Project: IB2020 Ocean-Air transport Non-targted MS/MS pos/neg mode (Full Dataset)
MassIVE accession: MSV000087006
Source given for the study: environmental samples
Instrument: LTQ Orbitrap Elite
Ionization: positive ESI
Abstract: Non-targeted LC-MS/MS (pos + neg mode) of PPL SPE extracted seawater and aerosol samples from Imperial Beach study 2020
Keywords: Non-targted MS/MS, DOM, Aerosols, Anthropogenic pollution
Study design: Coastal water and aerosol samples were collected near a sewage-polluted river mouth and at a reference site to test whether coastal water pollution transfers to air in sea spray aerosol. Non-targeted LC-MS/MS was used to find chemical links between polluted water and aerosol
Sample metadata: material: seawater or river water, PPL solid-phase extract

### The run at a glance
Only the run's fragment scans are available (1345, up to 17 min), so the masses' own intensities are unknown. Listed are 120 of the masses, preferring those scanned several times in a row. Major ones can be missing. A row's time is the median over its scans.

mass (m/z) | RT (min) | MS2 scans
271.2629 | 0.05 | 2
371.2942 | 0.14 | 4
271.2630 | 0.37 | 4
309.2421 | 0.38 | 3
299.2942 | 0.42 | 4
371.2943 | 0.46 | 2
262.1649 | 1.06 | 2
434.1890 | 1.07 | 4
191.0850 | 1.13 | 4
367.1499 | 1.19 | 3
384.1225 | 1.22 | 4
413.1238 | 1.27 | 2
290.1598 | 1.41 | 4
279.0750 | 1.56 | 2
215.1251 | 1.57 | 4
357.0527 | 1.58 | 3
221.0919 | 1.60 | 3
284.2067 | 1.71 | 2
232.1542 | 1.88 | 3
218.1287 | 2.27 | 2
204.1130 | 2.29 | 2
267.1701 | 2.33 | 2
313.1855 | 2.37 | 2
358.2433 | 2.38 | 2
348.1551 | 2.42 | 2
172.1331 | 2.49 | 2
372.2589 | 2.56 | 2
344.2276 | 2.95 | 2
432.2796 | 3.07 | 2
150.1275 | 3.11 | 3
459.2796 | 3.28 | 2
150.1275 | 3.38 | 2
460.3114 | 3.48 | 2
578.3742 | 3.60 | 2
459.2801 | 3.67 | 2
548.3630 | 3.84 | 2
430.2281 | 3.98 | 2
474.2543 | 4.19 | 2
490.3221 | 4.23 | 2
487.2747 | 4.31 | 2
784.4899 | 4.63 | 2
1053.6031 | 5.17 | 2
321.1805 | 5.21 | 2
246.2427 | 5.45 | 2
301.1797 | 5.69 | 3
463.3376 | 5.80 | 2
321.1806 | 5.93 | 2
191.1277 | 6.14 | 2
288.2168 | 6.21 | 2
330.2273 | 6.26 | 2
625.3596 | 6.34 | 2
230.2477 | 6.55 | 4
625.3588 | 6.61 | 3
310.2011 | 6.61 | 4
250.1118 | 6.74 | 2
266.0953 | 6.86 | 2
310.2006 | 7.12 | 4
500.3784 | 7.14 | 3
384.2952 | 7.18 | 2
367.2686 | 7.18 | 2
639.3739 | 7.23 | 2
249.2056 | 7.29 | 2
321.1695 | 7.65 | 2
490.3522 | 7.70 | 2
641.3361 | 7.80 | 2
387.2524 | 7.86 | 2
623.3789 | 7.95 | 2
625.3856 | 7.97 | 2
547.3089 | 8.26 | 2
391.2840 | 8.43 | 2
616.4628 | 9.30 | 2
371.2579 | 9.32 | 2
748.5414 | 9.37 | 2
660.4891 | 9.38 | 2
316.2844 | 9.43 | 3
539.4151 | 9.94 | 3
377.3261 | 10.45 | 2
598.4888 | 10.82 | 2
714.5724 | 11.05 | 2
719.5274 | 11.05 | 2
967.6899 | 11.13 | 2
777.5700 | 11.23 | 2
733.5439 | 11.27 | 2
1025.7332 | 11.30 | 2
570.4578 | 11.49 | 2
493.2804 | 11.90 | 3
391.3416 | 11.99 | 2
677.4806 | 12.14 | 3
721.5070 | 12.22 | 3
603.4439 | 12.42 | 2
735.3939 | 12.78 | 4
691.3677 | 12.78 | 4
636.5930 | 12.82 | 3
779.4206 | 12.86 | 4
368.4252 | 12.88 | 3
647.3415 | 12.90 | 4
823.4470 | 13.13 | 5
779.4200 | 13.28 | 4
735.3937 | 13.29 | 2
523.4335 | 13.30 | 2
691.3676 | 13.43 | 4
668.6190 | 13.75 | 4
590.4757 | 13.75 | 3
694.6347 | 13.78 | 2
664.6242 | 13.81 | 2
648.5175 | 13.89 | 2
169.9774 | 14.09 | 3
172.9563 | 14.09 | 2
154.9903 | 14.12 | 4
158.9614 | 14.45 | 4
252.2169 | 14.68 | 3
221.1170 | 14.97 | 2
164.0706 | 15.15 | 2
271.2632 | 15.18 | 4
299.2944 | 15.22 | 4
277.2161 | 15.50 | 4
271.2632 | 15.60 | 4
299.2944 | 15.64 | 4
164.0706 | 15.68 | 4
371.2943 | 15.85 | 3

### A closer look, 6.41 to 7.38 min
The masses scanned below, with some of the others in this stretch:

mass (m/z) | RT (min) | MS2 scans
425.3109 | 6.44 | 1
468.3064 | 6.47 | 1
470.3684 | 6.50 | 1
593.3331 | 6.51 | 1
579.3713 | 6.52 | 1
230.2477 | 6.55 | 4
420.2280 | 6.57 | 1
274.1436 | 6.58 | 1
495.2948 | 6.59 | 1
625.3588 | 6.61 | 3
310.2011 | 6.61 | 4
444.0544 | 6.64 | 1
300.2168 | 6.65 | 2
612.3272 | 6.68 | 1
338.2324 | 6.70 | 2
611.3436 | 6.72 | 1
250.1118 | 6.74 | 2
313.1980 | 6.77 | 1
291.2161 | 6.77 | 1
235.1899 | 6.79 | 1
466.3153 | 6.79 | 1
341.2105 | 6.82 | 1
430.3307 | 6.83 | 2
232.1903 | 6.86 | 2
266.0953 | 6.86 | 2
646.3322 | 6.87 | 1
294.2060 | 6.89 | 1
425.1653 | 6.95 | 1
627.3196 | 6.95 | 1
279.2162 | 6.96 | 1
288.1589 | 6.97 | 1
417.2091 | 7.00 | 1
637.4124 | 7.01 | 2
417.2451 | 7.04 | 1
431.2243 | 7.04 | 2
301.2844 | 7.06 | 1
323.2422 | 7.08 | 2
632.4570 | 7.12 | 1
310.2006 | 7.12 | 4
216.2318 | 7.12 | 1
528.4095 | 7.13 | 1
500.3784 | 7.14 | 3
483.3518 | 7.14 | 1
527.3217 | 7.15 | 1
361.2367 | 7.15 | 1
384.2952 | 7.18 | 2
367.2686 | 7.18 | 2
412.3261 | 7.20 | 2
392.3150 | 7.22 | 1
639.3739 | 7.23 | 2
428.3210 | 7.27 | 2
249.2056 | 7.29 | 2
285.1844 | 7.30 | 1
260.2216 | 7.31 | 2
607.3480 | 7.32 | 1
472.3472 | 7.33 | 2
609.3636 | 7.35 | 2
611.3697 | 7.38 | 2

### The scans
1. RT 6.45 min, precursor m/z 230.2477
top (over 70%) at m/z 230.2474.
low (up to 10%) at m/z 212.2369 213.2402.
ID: Ion C14H32NO+, likely [M+H]+ of C14H31NO; structure open. Confidence 0.97.
Assigned peaks: 230.2474: C14H32NO+ precursor | 212.2369: C14H30N+ (H2O lost)

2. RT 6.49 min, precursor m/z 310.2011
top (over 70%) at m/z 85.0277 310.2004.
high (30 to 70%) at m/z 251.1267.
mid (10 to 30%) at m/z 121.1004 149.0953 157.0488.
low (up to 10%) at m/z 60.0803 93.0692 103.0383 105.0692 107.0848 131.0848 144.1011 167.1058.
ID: Lipid: CAR 10:3 (C17H27NO4, [M+H]+). Double-bond position and branching are not determined.
Assigned peaks: 310.2004: C17H28NO4+ precursor | 251.1267: C14H19O4+ (C3H9N lost) | 167.1058: C10H15O2+ | 157.0488: C7H9O4+ | 149.0953: C10H13O+ | 144.1011: C7H14NO2+ | 131.0848: C10H11+ | 121.1004: C9H13+ | 105.0692: C8H9+ | 93.0692: C7H9+ | 85.0277: C4H5O2+ | 60.0803: C3H10N+

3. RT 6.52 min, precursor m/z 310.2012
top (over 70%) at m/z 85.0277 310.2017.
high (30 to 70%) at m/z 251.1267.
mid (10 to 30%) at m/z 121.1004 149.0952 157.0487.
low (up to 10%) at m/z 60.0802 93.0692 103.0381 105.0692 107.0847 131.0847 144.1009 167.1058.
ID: CAR 10:3, C17H27NO4, [M+H]+; acylcarnitine by its class-specific fragments. The chain is known only by its carbons and double bonds.
Assigned peaks: 310.2017: C17H28NO4+ precursor | 251.1267: C14H19O4+ (C3H9N lost) | 167.1058: C10H15O2+ | 157.0487: C7H9O4+ | 149.0952: C10H13O+ | 144.1009: C7H14NO2+ | 131.0847: C10H11+ | 121.1004: C9H13+ | 107.0847: C8H11+ | 105.0692: C8H9+ | 103.0381: C4H7O3+ | 93.0692: C7H9+ | 85.0277: C4H5O2+

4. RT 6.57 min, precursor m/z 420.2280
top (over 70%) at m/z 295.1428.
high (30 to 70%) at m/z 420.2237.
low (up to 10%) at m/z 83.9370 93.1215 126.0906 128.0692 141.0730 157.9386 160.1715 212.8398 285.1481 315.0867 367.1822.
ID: Ion C25H30N3O3+, likely [M+H]+ of C25H29N3O3; structure open. Confidence 0.89.
Assigned peaks: 420.2237: C25H30N3O3+ precursor | 295.1428: C18H19N2O2+ | 126.0906: C7H12NO+

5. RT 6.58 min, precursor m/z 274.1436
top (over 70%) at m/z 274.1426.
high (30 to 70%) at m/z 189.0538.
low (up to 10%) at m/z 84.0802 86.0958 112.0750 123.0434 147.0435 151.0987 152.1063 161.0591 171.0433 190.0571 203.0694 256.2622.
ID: Tentatively O=C(C=CC=Cc1ccc(O)c(O)c1)N1CCCCC1 (C16H19NO3, [M+H]+). Confidence 0.66.
Assigned peaks: 274.1426: C16H20NO3+ precursor | 189.0538: C11H9O3+ (C5H11N lost) | 161.0591: C10H9O2+ | 152.1063: C9H14NO+ | 123.0434: C7H7O2+ | 112.0750: C6H10NO+ | 86.0958: C5H12N+
Structure candidates for C16H19NO3 [M+H]+, most likely first: O=C(C=CC=Cc1ccc(O)c(O)c1)N1CCCCC1 66% | none of these 34%

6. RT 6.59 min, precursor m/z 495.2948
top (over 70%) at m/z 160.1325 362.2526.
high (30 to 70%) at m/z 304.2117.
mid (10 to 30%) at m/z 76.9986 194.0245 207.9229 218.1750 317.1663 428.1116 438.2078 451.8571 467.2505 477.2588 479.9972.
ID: Fragments with one fitting formula: 160.1325 C8H18NO2+.

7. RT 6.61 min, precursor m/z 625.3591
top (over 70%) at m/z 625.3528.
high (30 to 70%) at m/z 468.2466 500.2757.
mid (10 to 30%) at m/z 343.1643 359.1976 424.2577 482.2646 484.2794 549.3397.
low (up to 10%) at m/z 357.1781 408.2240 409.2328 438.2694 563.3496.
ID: Best ion formula, uncertain: C34H49N4O7+. Confidence 0.51.
Assigned peaks: 625.3528: C34H49N4O7+ precursor | 549.3397: C32H45N4O4+ (C2H4O3 lost) | 500.2757: C32H38NO4+ | 482.2646: C29H38O6+• | 468.2466: C26H34N3O5+ | 438.2694: C23H38N2O6+• | 424.2577: C25H34N3O3+ | 409.2328: C24H31N3O3+• | 408.2240: C21H32N2O6+• | 359.1976: C23H25N3O+• | 357.1781: C20H25N2O4+ | 343.1643: C19H23N2O4+

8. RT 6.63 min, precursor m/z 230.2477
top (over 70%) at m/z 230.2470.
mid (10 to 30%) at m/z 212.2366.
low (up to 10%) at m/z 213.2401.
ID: Ion C14H32NO+, likely [M+H]+ of C14H31NO; structure open. Confidence 0.97.
Assigned peaks: 230.2470: C14H32NO+ precursor | 212.2366: C14H30N+ (H2O lost)

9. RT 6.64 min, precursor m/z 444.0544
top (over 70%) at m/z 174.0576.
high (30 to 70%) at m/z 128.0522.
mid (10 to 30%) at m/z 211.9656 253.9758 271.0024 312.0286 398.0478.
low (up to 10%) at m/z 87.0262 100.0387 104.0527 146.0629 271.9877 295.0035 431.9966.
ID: [M+H]+ of C18H19Cl2N3O4S, probably Cc1onc(-c2c(Cl)cccc2Cl)c1C(=O)NCC1NC(C(=O)O)C(C)(C)S1. Confidence 0.74. Class: Carboxylic acids and derivatives.
Assigned peaks: 398.0478: C17H18Cl2N3O2S+ (CH2O2 lost) | 312.0286: C13H12Cl2N3O2+ | 271.0024: C11H9Cl2N2O2+ (piece *NC(=O)c1c(-c2c(Cl)cccc2Cl)noc1C) | 211.9656: C9H4Cl2NO+ | 174.0576: C7H12NO2S+ (piece *CC1NC(C(=O)O)C(C)(C)S1) | 146.0629: C6H12NOS+ | 128.0522: C6H10NS+ | 100.0387: C4H6NO2+
Structure candidates for C18H19Cl2N3O4S [M+H]+, most likely first: Cc1onc(-c2c(Cl)cccc2Cl)c1C(=O)NCC1NC(C(=O)O)C(C)(C)S1 74% | none of these 26%

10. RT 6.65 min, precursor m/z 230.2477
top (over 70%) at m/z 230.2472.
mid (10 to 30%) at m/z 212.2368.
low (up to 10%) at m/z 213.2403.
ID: Ion C14H32NO+, likely [M+H]+ of C14H31NO; structure open. Confidence 0.97.
Assigned peaks: 230.2472: C14H32NO+ precursor | 212.2368: C14H30N+ (H2O lost)

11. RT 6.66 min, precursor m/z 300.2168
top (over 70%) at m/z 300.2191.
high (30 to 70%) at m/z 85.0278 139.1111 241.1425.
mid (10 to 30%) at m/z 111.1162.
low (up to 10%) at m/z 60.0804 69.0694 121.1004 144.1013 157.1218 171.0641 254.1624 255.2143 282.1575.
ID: Fragments are those of a acylcarnitine. Mass fits CAR 9:1, C16H29NO4, as [M+H]+.
Assigned peaks: 300.2191: C16H30NO4+ precursor | 241.1425: C13H21O4+ (C3H9N lost) | 171.0641: C8H11O4+ | 157.1218: C9H17O2+ | 144.1013: C7H14NO2+ | 139.1111: C9H15O+ | 121.1004: C9H13+ | 111.1162: C8H15+ | 85.0278: C4H5O2+ | 69.0694: C5H9+ | 60.0804: C3H10N+

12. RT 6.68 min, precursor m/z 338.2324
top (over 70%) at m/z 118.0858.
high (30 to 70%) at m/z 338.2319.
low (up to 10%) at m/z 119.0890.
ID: Ion C19H32NO4+, likely [M+H]+ of C19H31NO4; structure open. Confidence 0.92.
Assigned peaks: 338.2319: C19H32NO4+ precursor | 118.0858: C5H12NO2+
Structure candidates for C19H31NO4 [M+H]+, most likely first: C=C1CCCC2(C)CC3OC(=O)C(CNC(C)(CO)CO)C3CC12 14% | C=C1CCCC2(C)CC3OC(=O)C(CN(CCO)CCO)C3CC12 (in silico) 13% | none of these 73%

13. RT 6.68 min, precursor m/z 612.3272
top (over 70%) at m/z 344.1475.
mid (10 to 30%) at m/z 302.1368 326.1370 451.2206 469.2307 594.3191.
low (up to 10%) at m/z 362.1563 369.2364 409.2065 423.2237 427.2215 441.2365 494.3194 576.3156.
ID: Ion C33H46N3O8+, likely [M+H]+ of C33H45N3O8; structure open. This scan alone may not settle the call. Confidence 0.72.
Assigned peaks: 469.2307: C26H33N2O6+ | 451.2206: C26H31N2O5+ | 441.2365: C25H33N2O5+ | 427.2215: C24H31N2O5+ | 369.2364: C19H33N2O5+ | 344.1475: C19H22NO5+ | 326.1370: C19H20NO4+ | 302.1368: C17H20NO4+

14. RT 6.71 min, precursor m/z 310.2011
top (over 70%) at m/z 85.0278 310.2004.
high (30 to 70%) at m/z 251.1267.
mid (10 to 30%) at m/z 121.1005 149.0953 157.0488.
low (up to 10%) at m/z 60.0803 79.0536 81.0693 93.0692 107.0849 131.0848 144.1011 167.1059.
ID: CAR 10:3, C17H27NO4, [M+H]+; acylcarnitine by its class-specific fragments.
Assigned peaks: 310.2004: C17H28NO4+ precursor | 251.1267: C14H19O4+ (C3H9N lost) | 157.0488: C7H9O4+ | 149.0953: C10H13O+ | 144.1011: C7H14NO2+ | 131.0848: C10H11+ | 121.1005: C9H13+ | 93.0692: C7H9+ | 85.0278: C4H5O2+ | 81.0693: C6H9+

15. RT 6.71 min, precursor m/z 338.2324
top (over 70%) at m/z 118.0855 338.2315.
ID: Ion C19H32NO4+, likely [M+H]+ of C19H31NO4; structure open. Confidence 0.98.
Assigned peaks: 338.2315: C19H32NO4+ precursor | 118.0855: C5H12NO2+
Structure candidates for C19H31NO4 [M+H]+, most likely first: C=C1CCCC2(C)CC3OC(=O)C(CNC(C)(CO)CO)C3CC12 21% | C=C1CCCC2(C)CC3OC(=O)C(CN(CCO)CCO)C3CC12 (in silico) 10% | none of these 69%

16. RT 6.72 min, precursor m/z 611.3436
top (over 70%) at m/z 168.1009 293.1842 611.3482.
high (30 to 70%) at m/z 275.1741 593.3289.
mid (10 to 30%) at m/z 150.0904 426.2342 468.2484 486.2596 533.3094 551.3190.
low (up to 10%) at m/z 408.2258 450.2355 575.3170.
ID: Neutral losses: C2H4O2 to 551.3190. Fragments with one fitting formula: 150.0904 C9H12NO+. Candidate ion formulas, none certain: C33H47N4O7+, score 0.18.

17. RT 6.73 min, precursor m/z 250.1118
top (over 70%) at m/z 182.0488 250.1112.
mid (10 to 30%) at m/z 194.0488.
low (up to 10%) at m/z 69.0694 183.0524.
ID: Tentatively N-(3-methylbut-2-enyl)-2-methylsulfanyl-7H-purin-6-amine, CSc1nc(NCC=C(C)C)c2[nH]cnc2n1 (C11H15N5S, [M+H]+). Confidence 0.62.
Assigned peaks: 250.1112: C11H16N5S+ precursor | 194.0488: C7H8N5S+ (C4H8 lost) | 182.0488: C6H8N5S+ (C5H8 lost)
Structure candidates for C11H15N5S [M+H]+, most likely first: N-(3-methylbut-2-enyl)-2-methylsulfanyl-7H-purin-6-amine, CSc1nc(NCC=C(C)C)c2[nH]cnc2n1 62% | none of these 38%

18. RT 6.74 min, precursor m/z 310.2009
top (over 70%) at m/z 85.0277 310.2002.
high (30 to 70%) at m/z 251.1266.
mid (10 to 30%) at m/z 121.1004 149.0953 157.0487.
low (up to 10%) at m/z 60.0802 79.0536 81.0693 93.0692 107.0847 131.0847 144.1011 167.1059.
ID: CAR 10:3, C17H27NO4, [M+H]+; acylcarnitine by its class-specific fragments.
Assigned peaks: 310.2002: C17H28NO4+ precursor | 251.1266: C14H19O4+ (C3H9N lost) | 167.1059: C10H15O2+ | 157.0487: C7H9O4+ | 149.0953: C10H13O+ | 144.1011: C7H14NO2+ | 121.1004: C9H13+ | 93.0692: C7H9+ | 85.0277: C4H5O2+ | 81.0693: C6H9+

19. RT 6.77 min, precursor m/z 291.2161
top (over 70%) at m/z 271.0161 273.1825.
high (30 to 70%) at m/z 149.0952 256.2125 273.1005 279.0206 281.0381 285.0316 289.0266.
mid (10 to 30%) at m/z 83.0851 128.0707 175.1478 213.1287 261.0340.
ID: Fragments with one fitting formula: 83.0851 C6H11+.

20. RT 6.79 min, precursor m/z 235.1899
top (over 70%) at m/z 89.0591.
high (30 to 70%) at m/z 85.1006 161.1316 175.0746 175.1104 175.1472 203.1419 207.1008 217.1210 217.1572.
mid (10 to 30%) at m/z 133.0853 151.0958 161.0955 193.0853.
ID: Fragments with one fitting formula: 151.0958 C6H15O4+, 133.0853 C6H13O3+, 89.0591 C4H9O2+, 85.1006 C6H13+. Possible markers: 133.0853 (polyethylene glycol unit), 89.0591 (polyethylene glycol unit).

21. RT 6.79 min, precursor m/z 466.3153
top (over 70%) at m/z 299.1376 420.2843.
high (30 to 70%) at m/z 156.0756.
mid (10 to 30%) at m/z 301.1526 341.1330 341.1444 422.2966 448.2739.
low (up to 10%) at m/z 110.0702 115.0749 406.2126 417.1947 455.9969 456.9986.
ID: Best ion formula, uncertain: C26H44NO6+. This scan alone may not settle the call.

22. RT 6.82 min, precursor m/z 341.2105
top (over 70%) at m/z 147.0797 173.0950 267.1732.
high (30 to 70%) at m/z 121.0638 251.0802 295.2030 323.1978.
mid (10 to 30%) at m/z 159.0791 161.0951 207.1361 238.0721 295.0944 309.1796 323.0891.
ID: Neutral losses: H2O to 323.1978, CH2O2 to 295.2030. Fragments with one fitting formula: 121.0638 C8H9O+.

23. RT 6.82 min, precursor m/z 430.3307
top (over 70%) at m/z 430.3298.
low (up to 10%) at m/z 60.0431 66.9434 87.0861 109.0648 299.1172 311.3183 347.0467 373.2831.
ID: Best ion formula, uncertain: C27H44NO3+. This scan alone may not settle the call.

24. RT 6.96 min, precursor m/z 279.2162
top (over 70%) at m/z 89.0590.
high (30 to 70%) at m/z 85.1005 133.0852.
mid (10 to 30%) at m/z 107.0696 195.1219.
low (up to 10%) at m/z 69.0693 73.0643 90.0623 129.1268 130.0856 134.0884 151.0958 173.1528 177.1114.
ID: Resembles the [M+H]+ spectrum of Tetraethyleneglycol monobutyl ether (CCCCOCCOCCOCCOCCO, m/z 251.1853); the precursor differs by +C2H4. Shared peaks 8, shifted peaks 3. So [M+H]+ of C14H30O5. The formula is firmer than the structure.
Assigned peaks: 195.1219: C8H19O5+ (C6H12 lost) | 177.1114: C8H17O4+ | 173.1528: C10H21O2+ | 151.0958: C6H15O4+ | 133.0852: C6H13O3+ | 129.1268: C8H17O+ | 107.0696: C4H11O3+ | 89.0590: C4H9O2+ | 85.1005: C6H13+ | 73.0643: C4H9O+

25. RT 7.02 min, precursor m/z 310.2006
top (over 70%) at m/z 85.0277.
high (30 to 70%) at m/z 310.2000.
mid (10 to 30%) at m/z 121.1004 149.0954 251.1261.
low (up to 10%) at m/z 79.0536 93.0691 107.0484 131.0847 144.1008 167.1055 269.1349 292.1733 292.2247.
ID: Fragments are those of a acylcarnitine. Mass fits CAR 10:3, C17H27NO4, as [M+H]+.
Assigned peaks: 310.2000: C17H28NO4+ precursor | 251.1261: C14H19O4+ (C3H9N lost) | 167.1055: C10H15O2+ | 149.0954: C10H13O+ | 144.1008: C7H14NO2+ | 131.0847: C10H11+ | 121.1004: C9H13+ | 93.0691: C7H9+ | 85.0277: C4H5O2+ | 79.0536: C6H7+

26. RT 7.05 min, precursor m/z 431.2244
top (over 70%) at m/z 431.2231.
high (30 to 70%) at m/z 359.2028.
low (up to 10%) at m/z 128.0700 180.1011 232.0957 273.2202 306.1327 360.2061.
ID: Formula only (level 4): C23H28F2N4O2, [M+H]+.
Assigned peaks: 431.2231: C23H29F2N4O2+ precursor | 359.2028: C20H25F2N4+ (C3H4O2 lost) | 180.1011: C10H14NO2+ | 128.0700: C6H10NO2+

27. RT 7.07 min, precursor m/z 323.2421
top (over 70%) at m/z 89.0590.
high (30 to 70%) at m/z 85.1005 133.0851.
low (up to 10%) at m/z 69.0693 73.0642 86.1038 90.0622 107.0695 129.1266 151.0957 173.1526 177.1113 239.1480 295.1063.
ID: Ion C16H35O6+, likely [M+H]+ of C16H34O6; structure open. Confidence 0.99.
Assigned peaks: 239.1480: C10H23O6+ (C6H12 lost) | 177.1113: C8H17O4+ | 173.1526: C10H21O2+ | 151.0957: C6H15O4+ | 133.0851: C6H13O3+ | 129.1266: C8H17O+ | 107.0695: C4H11O3+ | 89.0590: C4H9O2+ | 85.1005: C6H13+
Structure candidates for C16H34O6 [M+H]+, most likely first: 2-[2-[2-[2-(2-hexoxyethoxy)ethoxy]ethoxy]ethoxy]ethanol, CCCCCCOCCOCCOCCOCCOCCO 49% | CC(C)CCCOCCOCCOCCOCCOCCO 13% | CCC(C)CCOCCOCCOCCOCCOCCO 10% | none of these 28%

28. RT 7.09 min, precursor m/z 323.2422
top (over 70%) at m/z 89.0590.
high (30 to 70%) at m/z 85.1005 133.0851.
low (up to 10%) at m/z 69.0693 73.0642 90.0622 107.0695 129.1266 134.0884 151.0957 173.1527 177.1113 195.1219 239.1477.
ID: Ion C16H35O6+, likely [M+H]+ of C16H34O6; structure open. Confidence 0.99.
Assigned peaks: 239.1477: C10H23O6+ (C6H12 lost) | 177.1113: C8H17O4+ | 173.1527: C10H21O2+ | 151.0957: C6H15O4+ | 133.0851: C6H13O3+ | 129.1266: C8H17O+ | 107.0695: C4H11O3+ | 89.0590: C4H9O2+ | 85.1005: C6H13+
Structure candidates for C16H34O6 [M+H]+, most likely first: 2-[2-[2-[2-(2-hexoxyethoxy)ethoxy]ethoxy]ethoxy]ethanol, CCCCCCOCCOCCOCCOCCOCCO 49% | CC(C)CCCOCCOCCOCCOCCOCCO 13% | CCC(C)CCOCCOCCOCCOCCOCCO 10% | none of these 28%

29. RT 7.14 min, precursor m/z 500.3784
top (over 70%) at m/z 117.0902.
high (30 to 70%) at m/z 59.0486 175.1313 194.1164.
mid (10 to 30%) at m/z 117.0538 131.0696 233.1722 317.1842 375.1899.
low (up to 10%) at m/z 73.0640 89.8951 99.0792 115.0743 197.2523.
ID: Ion formula C24H54NO9+; adduct and structure open. Confidence 0.99.
Assigned peaks: 194.1164: C11H16NO2+ | 175.1313: C9H19O3+ | 131.0696: C6H11O3+ | 117.0902: C6H13O2+ | 117.0538: C5H9O3+ | 115.0743: C6H11O2+ | 99.0792: C6H11O+ | 73.0640: C4H9O+ | 59.0486: C3H7O+

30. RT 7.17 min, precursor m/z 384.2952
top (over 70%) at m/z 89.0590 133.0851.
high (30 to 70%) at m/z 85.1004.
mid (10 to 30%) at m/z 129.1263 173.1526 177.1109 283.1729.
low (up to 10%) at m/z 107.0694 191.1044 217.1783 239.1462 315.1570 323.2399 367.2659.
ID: Ion C18H42NO7+, likely [M+NH4]+ of C18H38O7; structure open. Confidence 0.96.
Assigned peaks: 283.1729: C12H27O7+ | 177.1109: C8H17O4+ | 173.1526: C10H21O2+ | 133.0851: C6H13O3+ | 129.1263: C8H17O+ | 107.0694: C4H11O3+ | 89.0590: C4H9O2+ | 85.1004: C6H13+
Structure candidates for C18H38O7 [M+NH4]+, most likely first: CCCCCCOCCOCCOCCOCCOCCOCCO 16% | CCC(C)CCOCCOCCOCCOCCOCCOCCO 10% | CC(C)CCCOCCOCCOCCOCCOCCOCCO (in silico) 4% | none of these 70%

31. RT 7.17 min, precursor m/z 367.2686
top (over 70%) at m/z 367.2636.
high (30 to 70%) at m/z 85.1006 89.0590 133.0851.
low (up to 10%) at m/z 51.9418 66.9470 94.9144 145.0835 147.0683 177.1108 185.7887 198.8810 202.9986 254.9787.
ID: Appears at about the same time as scan 30, and the two masses fit one molecule, C18H38O7, as [M+NH4]+ there and [M+H]+ here. Without that clue: Candidate ion formulas, none certain: C18H39O7+, score 0.85. The first would be C18H38O7 as [M+H]+. Under C18H39O7+: peaks explained: 177.1108 C8H17O4+, 133.0851 C6H13O3+, 89.0590 C4H9O2+, 85.1006 C6H13+.

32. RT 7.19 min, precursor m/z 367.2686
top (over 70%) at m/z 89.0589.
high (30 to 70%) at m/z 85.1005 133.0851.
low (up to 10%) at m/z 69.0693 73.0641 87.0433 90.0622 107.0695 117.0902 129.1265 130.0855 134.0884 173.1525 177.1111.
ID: Comes out with scan 30, and together they fit one molecule, C18H38O7, as [M+NH4]+ there and [M+H]+ here. That would make the ion C18H39O7+.
Assigned peaks: 177.1111: C8H17O4+ | 173.1525: C10H21O2+ | 133.0851: C6H13O3+ | 129.1265: C8H17O+ | 107.0695: C4H11O3+ | 89.0589: C4H9O2+ | 85.1005: C6H13+
Structure candidates for C18H38O7 [M+H]+, most likely first: CCC(C)CCOCCOCCOCCOCCOCCOCCO 9% | CCCCCCOCCOCCOCCOCCOCCOCCO 8% | none of these 83%

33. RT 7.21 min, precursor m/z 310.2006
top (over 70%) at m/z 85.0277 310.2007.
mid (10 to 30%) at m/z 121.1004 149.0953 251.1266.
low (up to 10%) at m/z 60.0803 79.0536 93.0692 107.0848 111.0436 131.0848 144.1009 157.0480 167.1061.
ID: acylcarnitine; CAR 10:3; C17H27NO4; [M+H]+.
Assigned peaks: 310.2007: C17H28NO4+ precursor | 251.1266: C14H19O4+ (C3H9N lost) | 149.0953: C10H13O+ | 144.1009: C7H14NO2+ | 121.1004: C9H13+ | 93.0692: C7H9+ | 85.0277: C4H5O2+

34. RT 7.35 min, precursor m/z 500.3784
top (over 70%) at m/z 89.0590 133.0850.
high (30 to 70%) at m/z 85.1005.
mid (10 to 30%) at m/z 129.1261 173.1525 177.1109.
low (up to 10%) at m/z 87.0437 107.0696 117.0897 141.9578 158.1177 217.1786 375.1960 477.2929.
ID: Ion C24H54NO9+, likely [M+NH4]+ of C24H50O9; structure open. Confidence 0.96.
Assigned peaks: 217.1786: C12H25O3+ | 177.1109: C8H17O4+ | 173.1525: C10H21O2+ | 158.1177: C8H16NO2+ | 133.0850: C6H13O3+ | 129.1261: C8H17O+ | 117.0897: C6H13O2+ | 107.0696: C4H11O3+ | 89.0590: C4H9O2+ | 87.0437: C4H7O2+ | 85.1005: C6H13+
Structure candidates for C24H50O9 [M+NH4]+, most likely first: CCCCCCOCCOCCOCCOCCOCCOCCOCCOCCOCC 35% | CCCCCCCCOCCOCCOCCOCCOCCOCCOCCOCCO 3% | none of these 62%

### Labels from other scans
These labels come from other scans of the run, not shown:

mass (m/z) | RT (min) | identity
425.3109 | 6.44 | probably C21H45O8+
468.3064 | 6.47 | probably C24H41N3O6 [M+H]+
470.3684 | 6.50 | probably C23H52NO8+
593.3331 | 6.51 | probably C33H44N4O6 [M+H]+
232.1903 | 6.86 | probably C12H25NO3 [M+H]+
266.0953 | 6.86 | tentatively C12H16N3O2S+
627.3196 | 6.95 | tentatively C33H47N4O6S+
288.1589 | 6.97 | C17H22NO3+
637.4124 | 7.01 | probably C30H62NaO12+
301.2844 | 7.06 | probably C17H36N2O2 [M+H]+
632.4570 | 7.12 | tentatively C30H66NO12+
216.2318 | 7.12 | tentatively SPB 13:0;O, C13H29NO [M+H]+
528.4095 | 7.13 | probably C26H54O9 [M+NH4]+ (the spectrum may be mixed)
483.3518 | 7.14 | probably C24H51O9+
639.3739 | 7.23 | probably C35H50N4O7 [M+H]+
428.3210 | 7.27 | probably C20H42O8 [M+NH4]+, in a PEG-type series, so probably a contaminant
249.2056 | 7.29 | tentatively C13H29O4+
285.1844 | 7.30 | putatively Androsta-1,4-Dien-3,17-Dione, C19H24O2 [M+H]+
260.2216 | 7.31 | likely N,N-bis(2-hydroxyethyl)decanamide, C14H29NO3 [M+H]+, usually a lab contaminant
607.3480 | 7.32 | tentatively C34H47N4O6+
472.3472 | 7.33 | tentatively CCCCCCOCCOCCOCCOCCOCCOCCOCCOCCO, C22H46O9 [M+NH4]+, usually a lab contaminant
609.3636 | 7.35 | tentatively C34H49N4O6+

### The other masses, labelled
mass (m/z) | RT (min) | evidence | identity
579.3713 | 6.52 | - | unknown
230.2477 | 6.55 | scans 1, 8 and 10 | probably C14H31NO [M+H]+
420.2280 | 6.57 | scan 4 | probably C25H29N3O3 [M+H]+
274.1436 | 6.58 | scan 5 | tentatively O=C(C=CC=Cc1ccc(O)c(O)c1)N1CCCCC1, C16H19NO3 [M+H]+
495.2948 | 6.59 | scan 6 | unknown
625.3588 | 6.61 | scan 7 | tentatively C34H49N4O7+
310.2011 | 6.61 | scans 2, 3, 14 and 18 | CAR 10:3, C17H27NO4 [M+H]+
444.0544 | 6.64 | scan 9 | likely Cc1onc(-c2c(Cl)cccc2Cl)c1C(=O)NCC1NC(C(=O)O)C(C)(C)S1, C18H19Cl2N3O4S [M+H]+
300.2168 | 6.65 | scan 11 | CAR 9:1, C16H29NO4 [M+H]+
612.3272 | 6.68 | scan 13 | probably C33H45N3O8 [M+H]+
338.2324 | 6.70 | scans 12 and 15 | probably C19H31NO4 [M+H]+
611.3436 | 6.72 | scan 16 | unknown
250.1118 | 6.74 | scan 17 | tentatively N-(3-methylbut-2-enyl)-2-methylsulfanyl-7H-purin-6-amine, C11H15N5S [M+H]+
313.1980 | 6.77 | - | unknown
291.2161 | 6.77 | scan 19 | unknown
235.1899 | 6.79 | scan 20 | unknown
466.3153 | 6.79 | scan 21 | tentatively C26H44NO6+
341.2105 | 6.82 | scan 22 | unknown
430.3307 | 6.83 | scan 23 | tentatively C27H44NO3+
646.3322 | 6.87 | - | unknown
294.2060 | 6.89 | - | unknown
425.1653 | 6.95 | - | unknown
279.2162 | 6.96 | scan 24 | probably C14H30O5 [M+H]+
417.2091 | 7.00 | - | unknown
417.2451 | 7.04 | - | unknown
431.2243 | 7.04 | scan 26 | probably C23H28F2N4O2 [M+H]+
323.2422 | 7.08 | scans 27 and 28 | probably C16H34O6 [M+H]+
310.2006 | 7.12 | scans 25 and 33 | CAR 10:3, C17H27NO4 [M+H]+
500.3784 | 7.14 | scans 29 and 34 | probably C24H50O9 [M+NH4]+
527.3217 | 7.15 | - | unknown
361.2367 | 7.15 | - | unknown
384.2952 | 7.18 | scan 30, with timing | probably [M+NH4]+ of the molecule that gives 367.2686 (C18H38O7)
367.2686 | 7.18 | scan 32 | probably C18H38O7 [M+H]+
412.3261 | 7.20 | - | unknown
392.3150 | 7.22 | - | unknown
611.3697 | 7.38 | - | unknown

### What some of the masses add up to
- At 7.18 min, 2 masses probably come from one molecule, C18H38O7: 367.2686 [M+H]+ and 384.2952 [M+NH4]+.